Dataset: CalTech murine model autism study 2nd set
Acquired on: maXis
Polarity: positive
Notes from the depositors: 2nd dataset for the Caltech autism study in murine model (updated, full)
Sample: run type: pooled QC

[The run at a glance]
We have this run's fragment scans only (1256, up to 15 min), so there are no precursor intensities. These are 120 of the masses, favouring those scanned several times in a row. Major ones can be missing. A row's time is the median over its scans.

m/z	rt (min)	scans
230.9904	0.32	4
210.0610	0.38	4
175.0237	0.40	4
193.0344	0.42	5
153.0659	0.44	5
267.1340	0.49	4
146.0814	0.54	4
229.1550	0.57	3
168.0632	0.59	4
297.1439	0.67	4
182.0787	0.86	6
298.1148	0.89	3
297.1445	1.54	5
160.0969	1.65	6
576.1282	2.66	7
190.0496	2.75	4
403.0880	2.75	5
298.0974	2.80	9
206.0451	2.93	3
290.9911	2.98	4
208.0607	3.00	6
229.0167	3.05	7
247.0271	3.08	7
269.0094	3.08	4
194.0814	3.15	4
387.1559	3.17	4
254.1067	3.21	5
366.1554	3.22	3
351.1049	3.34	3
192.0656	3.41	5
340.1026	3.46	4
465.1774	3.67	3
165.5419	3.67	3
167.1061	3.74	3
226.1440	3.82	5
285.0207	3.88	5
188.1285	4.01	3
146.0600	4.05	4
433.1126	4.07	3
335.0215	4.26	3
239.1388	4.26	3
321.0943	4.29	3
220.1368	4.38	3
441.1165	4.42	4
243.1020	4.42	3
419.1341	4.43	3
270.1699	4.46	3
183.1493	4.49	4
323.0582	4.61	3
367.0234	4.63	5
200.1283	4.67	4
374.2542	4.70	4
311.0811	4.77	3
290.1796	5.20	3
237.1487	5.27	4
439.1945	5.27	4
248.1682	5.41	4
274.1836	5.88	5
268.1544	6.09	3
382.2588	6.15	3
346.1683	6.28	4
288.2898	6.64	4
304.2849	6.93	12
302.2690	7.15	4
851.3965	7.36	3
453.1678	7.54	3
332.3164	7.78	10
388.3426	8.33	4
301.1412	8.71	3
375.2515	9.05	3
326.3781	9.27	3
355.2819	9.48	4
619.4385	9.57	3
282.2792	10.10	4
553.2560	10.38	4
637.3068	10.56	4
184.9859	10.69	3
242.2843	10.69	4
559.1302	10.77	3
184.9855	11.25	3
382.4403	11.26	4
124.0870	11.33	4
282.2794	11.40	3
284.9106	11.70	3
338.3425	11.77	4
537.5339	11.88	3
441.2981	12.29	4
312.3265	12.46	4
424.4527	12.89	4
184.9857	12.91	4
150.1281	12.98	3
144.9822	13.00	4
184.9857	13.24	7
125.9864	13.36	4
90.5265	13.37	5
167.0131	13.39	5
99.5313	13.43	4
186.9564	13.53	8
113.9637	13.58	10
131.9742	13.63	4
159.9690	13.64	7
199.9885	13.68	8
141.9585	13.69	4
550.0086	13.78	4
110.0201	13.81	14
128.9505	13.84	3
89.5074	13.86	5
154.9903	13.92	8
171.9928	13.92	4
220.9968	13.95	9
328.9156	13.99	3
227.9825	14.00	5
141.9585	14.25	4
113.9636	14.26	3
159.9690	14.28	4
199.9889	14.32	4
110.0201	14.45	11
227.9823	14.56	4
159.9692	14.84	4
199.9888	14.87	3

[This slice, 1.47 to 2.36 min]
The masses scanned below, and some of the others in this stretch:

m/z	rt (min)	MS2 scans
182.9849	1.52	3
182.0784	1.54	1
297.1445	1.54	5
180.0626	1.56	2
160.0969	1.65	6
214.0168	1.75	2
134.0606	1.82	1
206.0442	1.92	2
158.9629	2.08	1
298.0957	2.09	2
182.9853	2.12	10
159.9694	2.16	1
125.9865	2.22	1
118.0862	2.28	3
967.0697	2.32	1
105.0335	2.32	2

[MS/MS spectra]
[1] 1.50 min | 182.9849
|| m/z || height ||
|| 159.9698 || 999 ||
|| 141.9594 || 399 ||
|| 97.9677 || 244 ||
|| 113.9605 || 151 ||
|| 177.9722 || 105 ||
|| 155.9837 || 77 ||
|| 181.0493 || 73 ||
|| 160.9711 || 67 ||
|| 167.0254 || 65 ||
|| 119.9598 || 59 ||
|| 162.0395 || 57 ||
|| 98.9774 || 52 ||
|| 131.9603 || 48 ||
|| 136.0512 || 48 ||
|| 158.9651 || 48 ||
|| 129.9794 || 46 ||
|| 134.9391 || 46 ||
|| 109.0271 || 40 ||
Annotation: Reads as inorganic or metal-containing ion. (p = 0.80)

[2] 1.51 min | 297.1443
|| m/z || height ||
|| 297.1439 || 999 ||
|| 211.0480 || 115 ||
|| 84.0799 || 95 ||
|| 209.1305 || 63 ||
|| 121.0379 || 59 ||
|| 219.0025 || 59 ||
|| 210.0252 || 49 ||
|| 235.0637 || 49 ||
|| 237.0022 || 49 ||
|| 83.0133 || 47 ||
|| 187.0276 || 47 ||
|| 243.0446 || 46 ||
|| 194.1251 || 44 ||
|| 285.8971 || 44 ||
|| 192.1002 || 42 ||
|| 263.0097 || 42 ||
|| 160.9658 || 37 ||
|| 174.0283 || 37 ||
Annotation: Ion formula C14H21N2O5+; adduct and structure open. This scan alone may not settle the call.

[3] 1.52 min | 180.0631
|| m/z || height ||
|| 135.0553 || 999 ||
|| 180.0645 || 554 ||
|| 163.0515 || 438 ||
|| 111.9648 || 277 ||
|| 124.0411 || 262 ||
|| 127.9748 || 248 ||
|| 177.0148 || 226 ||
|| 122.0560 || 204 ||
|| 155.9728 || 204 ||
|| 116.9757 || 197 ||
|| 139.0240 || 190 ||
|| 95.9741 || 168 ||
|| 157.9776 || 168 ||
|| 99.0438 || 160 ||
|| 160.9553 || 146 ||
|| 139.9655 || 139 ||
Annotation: Ion formula C7H11NNaO3+; adduct and structure open. This ion alone may not settle the call. Much of the strong signal is not assigned to this ion.

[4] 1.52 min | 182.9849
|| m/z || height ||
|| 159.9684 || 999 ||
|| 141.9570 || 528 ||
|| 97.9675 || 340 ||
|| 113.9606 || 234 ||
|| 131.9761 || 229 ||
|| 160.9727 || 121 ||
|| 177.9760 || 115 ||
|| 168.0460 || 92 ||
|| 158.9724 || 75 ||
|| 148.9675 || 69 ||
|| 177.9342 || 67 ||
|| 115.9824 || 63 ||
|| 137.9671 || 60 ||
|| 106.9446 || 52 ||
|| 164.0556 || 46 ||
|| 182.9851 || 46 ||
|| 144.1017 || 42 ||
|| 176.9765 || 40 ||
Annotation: Reads as inorganic or metal-containing ion. (p = 0.80)

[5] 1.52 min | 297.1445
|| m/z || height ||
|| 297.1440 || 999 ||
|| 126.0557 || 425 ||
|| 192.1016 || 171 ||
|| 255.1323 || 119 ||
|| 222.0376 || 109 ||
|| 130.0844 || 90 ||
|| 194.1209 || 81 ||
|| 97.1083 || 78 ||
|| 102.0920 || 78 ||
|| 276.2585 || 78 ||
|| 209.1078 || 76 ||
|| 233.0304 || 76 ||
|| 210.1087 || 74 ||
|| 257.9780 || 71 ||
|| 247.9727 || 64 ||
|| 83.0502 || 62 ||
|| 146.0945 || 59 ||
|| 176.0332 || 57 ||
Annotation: Ion formula C14H21N2O5+; adduct and structure open. This scan alone may not settle the call.

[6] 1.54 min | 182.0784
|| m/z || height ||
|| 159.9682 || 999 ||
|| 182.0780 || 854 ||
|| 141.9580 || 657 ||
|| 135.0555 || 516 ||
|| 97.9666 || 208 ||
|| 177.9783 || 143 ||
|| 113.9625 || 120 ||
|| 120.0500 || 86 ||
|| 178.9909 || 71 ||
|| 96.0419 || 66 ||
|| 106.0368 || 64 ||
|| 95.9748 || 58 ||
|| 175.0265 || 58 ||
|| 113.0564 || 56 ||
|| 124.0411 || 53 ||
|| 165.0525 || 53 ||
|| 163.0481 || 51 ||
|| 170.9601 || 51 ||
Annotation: Reads as inorganic or metal-containing ion. This scan alone may not settle the call. (p = 0.73)

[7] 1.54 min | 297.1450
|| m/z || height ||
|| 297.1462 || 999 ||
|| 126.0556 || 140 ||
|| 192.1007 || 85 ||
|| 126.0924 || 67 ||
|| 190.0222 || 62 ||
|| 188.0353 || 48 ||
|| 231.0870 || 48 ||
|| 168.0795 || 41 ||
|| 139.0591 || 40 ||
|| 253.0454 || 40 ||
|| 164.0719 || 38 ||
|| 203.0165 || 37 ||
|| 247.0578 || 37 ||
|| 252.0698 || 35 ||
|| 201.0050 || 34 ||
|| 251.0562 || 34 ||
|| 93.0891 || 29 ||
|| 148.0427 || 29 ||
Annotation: Ion formula C14H21N2O5+; adduct and structure open. This scan alone may not settle the call.

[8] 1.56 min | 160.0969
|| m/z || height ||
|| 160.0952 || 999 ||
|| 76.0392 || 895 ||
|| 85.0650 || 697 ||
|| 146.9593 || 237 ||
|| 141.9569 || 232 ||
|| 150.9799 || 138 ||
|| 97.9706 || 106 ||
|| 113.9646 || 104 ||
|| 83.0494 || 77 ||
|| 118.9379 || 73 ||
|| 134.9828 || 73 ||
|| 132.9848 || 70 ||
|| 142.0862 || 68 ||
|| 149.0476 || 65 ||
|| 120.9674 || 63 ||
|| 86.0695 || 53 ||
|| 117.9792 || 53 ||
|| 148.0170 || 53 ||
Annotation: Neutral losses: C2H5NO2 to 85.0650. Ranked ion formulas (unconfirmed): C7H14NO3+, score 0.69. The first would be C7H13NO3 as [M+H]+. Under C7H14NO3+: peaks explained: 142.0862 C7H12NO2+, 85.0650 C5H9O+, 83.0494 C5H7O+, 76.0392 C2H6NO2+.

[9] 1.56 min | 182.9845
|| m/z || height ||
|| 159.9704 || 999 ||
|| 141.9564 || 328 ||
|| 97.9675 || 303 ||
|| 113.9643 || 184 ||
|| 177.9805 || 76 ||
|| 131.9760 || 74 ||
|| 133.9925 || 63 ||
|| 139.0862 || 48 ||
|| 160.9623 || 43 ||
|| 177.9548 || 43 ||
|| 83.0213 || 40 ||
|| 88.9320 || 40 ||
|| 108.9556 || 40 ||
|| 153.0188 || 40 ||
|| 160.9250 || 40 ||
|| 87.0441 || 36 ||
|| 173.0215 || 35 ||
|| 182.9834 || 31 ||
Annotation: Reads as inorganic or metal-containing ion. (p = 0.80)

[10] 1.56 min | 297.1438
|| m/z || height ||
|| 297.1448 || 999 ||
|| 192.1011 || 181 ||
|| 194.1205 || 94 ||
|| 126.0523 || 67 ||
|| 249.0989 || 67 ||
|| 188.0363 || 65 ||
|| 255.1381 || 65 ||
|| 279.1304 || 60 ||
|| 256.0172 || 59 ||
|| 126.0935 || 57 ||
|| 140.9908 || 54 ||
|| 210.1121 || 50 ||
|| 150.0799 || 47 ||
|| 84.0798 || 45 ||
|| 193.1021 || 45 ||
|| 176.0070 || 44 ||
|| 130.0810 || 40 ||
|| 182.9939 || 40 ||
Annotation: Ion formula C14H21N2O5+; adduct and structure open. This scan alone may not settle the call.

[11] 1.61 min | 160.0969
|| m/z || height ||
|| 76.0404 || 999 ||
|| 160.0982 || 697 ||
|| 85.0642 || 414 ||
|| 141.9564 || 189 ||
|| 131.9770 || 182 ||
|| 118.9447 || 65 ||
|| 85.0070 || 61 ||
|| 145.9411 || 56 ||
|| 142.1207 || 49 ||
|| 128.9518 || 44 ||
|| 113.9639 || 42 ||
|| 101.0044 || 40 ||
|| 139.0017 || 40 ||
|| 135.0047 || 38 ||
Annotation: Ion C7H14NO3+, likely [M+H]+ of C7H13NO3; structure open. This scan alone may not settle the call. (p = 0.81).
Fragment ions: 160.0982 C7H14NO3+ (precursor) | 85.0642 C5H9O+ loss of C2H5NO2 | 76.0404 C2H6NO2+ loss of C5H8O

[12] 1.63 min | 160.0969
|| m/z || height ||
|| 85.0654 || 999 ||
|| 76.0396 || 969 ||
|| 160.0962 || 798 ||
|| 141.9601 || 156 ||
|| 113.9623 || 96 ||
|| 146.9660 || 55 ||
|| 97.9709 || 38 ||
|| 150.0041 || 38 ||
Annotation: Ion C7H14NO3+, likely [M+H]+ of C7H13NO3; structure open. (p = 0.99). Class: Carboxylic acids and derivatives.
Fragment ions: 160.0962 C7H14NO3+ (precursor) | 85.0654 C5H9O+ loss of C2H5NO2 | 76.0396 C2H6NO2+ loss of C5H8O
Chance of each structure for C7H13NO3 [M+H]+: Gly-C5:0, CCCCC(=O)NCC(=O)O, p=7% | Isovalerylglycine, CC(C)CC(=O)NCC(=O)O, p=7% | none of these, p=86%

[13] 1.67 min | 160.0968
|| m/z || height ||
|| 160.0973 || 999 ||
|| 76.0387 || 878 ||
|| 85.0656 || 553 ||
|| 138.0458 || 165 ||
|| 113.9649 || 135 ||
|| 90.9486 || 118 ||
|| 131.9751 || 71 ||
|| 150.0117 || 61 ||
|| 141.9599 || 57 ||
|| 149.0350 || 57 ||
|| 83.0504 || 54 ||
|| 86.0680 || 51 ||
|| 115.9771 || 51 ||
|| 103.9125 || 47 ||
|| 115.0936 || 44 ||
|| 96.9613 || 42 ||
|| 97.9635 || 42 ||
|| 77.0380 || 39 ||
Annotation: Ion C7H14NO3+, likely [M+H]+ of C7H13NO3; structure open. (p = 0.96). Class: Carboxylic acids and derivatives.
Fragment ions: 160.0973 C7H14NO3+ (precursor) | 85.0656 C5H9O+ loss of C2H5NO2 | 83.0504 C5H7O+ loss of C2H7NO2 | 77.0380 C6H5+ | 76.0387 C2H6NO2+ loss of C5H8O
Chance of each structure for C7H13NO3 [M+H]+: Gly-C5:0, CCCCC(=O)NCC(=O)O, p=7% | Isovalerylglycine, CC(C)CC(=O)NCC(=O)O, p=7% | none of these, p=86%

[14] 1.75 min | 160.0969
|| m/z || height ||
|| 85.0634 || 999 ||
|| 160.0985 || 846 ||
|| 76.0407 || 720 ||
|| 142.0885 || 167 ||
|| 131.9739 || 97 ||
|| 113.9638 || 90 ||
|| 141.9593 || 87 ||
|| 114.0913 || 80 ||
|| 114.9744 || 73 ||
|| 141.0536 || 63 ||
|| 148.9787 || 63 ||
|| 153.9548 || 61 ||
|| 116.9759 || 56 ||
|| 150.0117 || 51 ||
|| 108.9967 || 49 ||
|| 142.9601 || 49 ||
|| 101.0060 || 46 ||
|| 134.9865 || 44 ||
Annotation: Ion formula probably C7H14NO3+. This scan alone may not settle the call.

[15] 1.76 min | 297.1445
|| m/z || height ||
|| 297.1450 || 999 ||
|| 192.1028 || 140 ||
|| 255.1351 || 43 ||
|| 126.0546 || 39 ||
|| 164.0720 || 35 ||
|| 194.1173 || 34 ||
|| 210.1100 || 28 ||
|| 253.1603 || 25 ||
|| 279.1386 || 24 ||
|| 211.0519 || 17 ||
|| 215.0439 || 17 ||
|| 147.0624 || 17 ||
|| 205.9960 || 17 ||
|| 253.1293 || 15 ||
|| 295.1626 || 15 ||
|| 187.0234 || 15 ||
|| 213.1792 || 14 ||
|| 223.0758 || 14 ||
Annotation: Ion formula probably C14H21N2O5+. (p = 0.60).
Fragment ions: 297.1450 C14H21N2O5+ (precursor) | 255.1351 C12H19N2O4+ loss of C2H2O | 194.1173 C11H16NO2+ | 192.1028 C11H14NO2+ | 164.0720 C9H10NO2+ | 126.0546 C6H8NO2+

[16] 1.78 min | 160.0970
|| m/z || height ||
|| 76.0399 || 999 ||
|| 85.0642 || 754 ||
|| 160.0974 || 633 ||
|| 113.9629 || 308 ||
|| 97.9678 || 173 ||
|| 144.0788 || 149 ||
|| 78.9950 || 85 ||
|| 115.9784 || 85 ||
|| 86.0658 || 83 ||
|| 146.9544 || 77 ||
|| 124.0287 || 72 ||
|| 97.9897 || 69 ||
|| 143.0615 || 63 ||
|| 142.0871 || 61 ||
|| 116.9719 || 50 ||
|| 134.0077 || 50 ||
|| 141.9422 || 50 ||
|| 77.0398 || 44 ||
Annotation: Ion C7H14NO3+, likely [M+H]+ of C7H13NO3; structure open. (p = 0.96). Class: Carboxylic acids and derivatives.
Fragment ions: 160.0974 C7H14NO3+ (precursor) | 142.0871 C7H12NO2+ loss of H2O | 85.0642 C5H9O+ loss of C2H5NO2 | 77.0398 C6H5+ | 76.0399 C2H6NO2+ loss of C5H8O
Chance of each structure for C7H13NO3 [M+H]+: Gly-C5:0, CCCCC(=O)NCC(=O)O, p=7% | Isovalerylglycine, CC(C)CC(=O)NCC(=O)O, p=7% | none of these, p=86%

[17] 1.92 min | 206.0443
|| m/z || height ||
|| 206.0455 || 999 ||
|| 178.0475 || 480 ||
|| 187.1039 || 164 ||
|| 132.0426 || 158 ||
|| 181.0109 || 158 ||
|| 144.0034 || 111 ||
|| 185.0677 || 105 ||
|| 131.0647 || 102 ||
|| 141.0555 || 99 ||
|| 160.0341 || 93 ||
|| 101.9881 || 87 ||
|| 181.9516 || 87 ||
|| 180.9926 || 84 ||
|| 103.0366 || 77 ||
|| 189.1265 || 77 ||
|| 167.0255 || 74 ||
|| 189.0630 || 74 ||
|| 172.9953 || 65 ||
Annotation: Ion formula probably C10H8NO4+.

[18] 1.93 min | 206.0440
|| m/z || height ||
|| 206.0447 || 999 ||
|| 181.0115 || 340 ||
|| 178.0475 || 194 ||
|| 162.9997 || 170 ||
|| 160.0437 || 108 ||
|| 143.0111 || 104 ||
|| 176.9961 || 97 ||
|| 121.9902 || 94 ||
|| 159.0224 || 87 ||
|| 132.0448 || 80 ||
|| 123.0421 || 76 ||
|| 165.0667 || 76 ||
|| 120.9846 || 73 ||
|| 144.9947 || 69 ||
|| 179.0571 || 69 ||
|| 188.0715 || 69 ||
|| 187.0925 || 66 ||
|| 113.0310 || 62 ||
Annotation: Ion formula probably C10H8NO4+. This scan alone may not settle the call.

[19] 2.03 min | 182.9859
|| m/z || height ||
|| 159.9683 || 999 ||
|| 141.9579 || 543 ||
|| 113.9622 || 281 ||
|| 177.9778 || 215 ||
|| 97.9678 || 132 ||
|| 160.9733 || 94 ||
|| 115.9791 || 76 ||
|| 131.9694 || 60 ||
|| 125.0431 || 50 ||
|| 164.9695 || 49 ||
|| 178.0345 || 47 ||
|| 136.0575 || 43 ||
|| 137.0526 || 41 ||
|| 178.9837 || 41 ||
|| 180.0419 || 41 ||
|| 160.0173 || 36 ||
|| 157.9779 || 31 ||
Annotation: Reads as inorganic or metal-containing ion. (p = 0.80)

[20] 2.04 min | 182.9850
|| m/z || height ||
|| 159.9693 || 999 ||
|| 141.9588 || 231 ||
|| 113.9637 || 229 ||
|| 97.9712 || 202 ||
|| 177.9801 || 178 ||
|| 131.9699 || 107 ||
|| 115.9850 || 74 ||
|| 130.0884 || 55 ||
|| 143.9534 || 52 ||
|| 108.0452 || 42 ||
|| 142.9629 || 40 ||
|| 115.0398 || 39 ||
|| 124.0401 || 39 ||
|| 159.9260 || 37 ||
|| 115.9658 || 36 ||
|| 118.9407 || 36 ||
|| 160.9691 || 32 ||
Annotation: Reads as inorganic or metal-containing ion. (p = 0.80)

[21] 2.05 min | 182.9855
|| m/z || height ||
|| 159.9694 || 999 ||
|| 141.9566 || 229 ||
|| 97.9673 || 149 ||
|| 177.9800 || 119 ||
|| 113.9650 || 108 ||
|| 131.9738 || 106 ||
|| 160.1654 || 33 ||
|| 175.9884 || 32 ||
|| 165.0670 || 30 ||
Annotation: Reads as inorganic or metal-containing ion. (p = 0.80)

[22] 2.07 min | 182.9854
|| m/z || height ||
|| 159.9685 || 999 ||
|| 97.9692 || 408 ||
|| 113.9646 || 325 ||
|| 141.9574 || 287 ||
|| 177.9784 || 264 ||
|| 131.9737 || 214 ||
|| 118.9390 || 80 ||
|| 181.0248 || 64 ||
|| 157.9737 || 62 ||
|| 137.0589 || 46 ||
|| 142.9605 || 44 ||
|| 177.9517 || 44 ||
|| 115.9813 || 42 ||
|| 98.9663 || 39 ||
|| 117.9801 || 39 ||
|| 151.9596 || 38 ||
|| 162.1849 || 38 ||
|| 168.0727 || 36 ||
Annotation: Reads as inorganic or metal-containing ion. (p = 0.80)

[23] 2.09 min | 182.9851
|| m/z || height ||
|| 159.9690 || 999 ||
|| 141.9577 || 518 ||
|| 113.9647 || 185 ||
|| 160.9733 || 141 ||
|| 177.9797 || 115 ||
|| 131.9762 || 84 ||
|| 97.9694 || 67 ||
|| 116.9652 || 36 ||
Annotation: Reads as inorganic or metal-containing ion. (p = 0.80)

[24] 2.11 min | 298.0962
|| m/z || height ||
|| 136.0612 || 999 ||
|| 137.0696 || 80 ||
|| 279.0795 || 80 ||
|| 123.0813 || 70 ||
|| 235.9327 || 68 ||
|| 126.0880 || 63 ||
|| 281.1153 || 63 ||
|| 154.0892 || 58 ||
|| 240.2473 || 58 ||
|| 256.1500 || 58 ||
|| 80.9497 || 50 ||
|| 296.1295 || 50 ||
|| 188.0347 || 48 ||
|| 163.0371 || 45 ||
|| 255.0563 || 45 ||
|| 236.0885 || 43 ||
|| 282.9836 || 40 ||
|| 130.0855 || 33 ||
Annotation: [M+H]+ of C11H15N5O3S; a weak lead is 5'-methylthioadenosine, CSCC1OC(n2cnc3c(N)ncnc32)C(O)C1O or something close to it. (p = 0.63). Class: 5'-deoxyribonucleosides.
Fragment ions: 255.0563 C9H11N4O3S+ loss of C2H5N | 136.0612 C5H6N5+ | 123.0813 C8H11O+
Chance of each structure for C11H15N5O3S [M+H]+: 5'-methylthioadenosine, CSCC1OC(n2cnc3c(N)ncnc32)C(O)C1O, p=43% | CC1(n2cnc3c(N)ncnc32)OC(CO)C(O)C1S, p=5% | CSC1C(O)C(CO)OC1n1cnc2c(N)ncnc21, p=5% | none of these, p=47%

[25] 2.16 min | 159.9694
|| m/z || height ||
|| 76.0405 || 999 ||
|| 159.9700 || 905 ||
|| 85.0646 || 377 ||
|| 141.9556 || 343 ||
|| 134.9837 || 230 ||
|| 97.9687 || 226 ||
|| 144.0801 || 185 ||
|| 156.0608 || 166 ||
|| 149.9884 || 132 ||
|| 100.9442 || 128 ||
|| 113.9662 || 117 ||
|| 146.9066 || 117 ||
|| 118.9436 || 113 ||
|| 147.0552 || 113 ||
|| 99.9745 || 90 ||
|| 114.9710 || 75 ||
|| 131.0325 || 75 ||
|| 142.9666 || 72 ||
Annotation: Reads as inorganic or metal-containing ion. This scan alone may not settle the call. (p = 0.77)

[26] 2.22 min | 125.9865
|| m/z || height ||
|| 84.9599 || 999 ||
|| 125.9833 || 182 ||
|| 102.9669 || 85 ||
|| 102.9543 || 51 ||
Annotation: Probably not a sample metabolite as such: calcium adduct ion, CaC3H4NO2+. This scan alone may not settle the call. (p = 0.63)

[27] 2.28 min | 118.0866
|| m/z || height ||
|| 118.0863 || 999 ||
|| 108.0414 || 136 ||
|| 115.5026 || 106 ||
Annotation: Ion formula probably C5H12NO2+. This scan alone may not settle the call.

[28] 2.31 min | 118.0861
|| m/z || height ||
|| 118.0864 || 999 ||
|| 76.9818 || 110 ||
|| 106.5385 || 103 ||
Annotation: Ion formula probably C5H12NO2+. This scan alone may not settle the call.

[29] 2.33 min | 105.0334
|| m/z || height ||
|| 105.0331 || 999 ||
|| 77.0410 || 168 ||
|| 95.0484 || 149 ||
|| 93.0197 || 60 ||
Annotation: Ion formula probably C7H5O+. Possibly formed in the source.

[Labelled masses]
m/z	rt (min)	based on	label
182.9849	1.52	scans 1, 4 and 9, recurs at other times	probably an inorganic or metal-containing ion (perhaps background, or a peak's tail)
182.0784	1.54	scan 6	probably an inorganic or metal-containing ion
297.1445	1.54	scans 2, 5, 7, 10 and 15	probably C14H21N2O5+
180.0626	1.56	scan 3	probably C7H11NNaO3+ (the spectrum may be mixed)
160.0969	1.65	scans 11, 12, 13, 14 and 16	probably C7H13NO3 [M+H]+
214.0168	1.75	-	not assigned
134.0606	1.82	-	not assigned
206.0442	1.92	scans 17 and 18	tentatively C10H8NO4+
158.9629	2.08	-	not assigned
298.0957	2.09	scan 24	tentatively 5'-methylthioadenosine or an isomer, C11H15N5O3S [M+H]+
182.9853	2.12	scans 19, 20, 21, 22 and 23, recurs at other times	probably an inorganic or metal-containing ion (perhaps background, or a peak's tail)
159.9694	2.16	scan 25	probably an inorganic or metal-containing ion
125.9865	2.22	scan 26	probably a calcium adduct ion
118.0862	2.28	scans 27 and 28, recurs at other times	tentatively C5H12NO2+ (perhaps background, or a peak's tail)
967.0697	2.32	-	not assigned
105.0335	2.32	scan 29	tentatively C7H5O+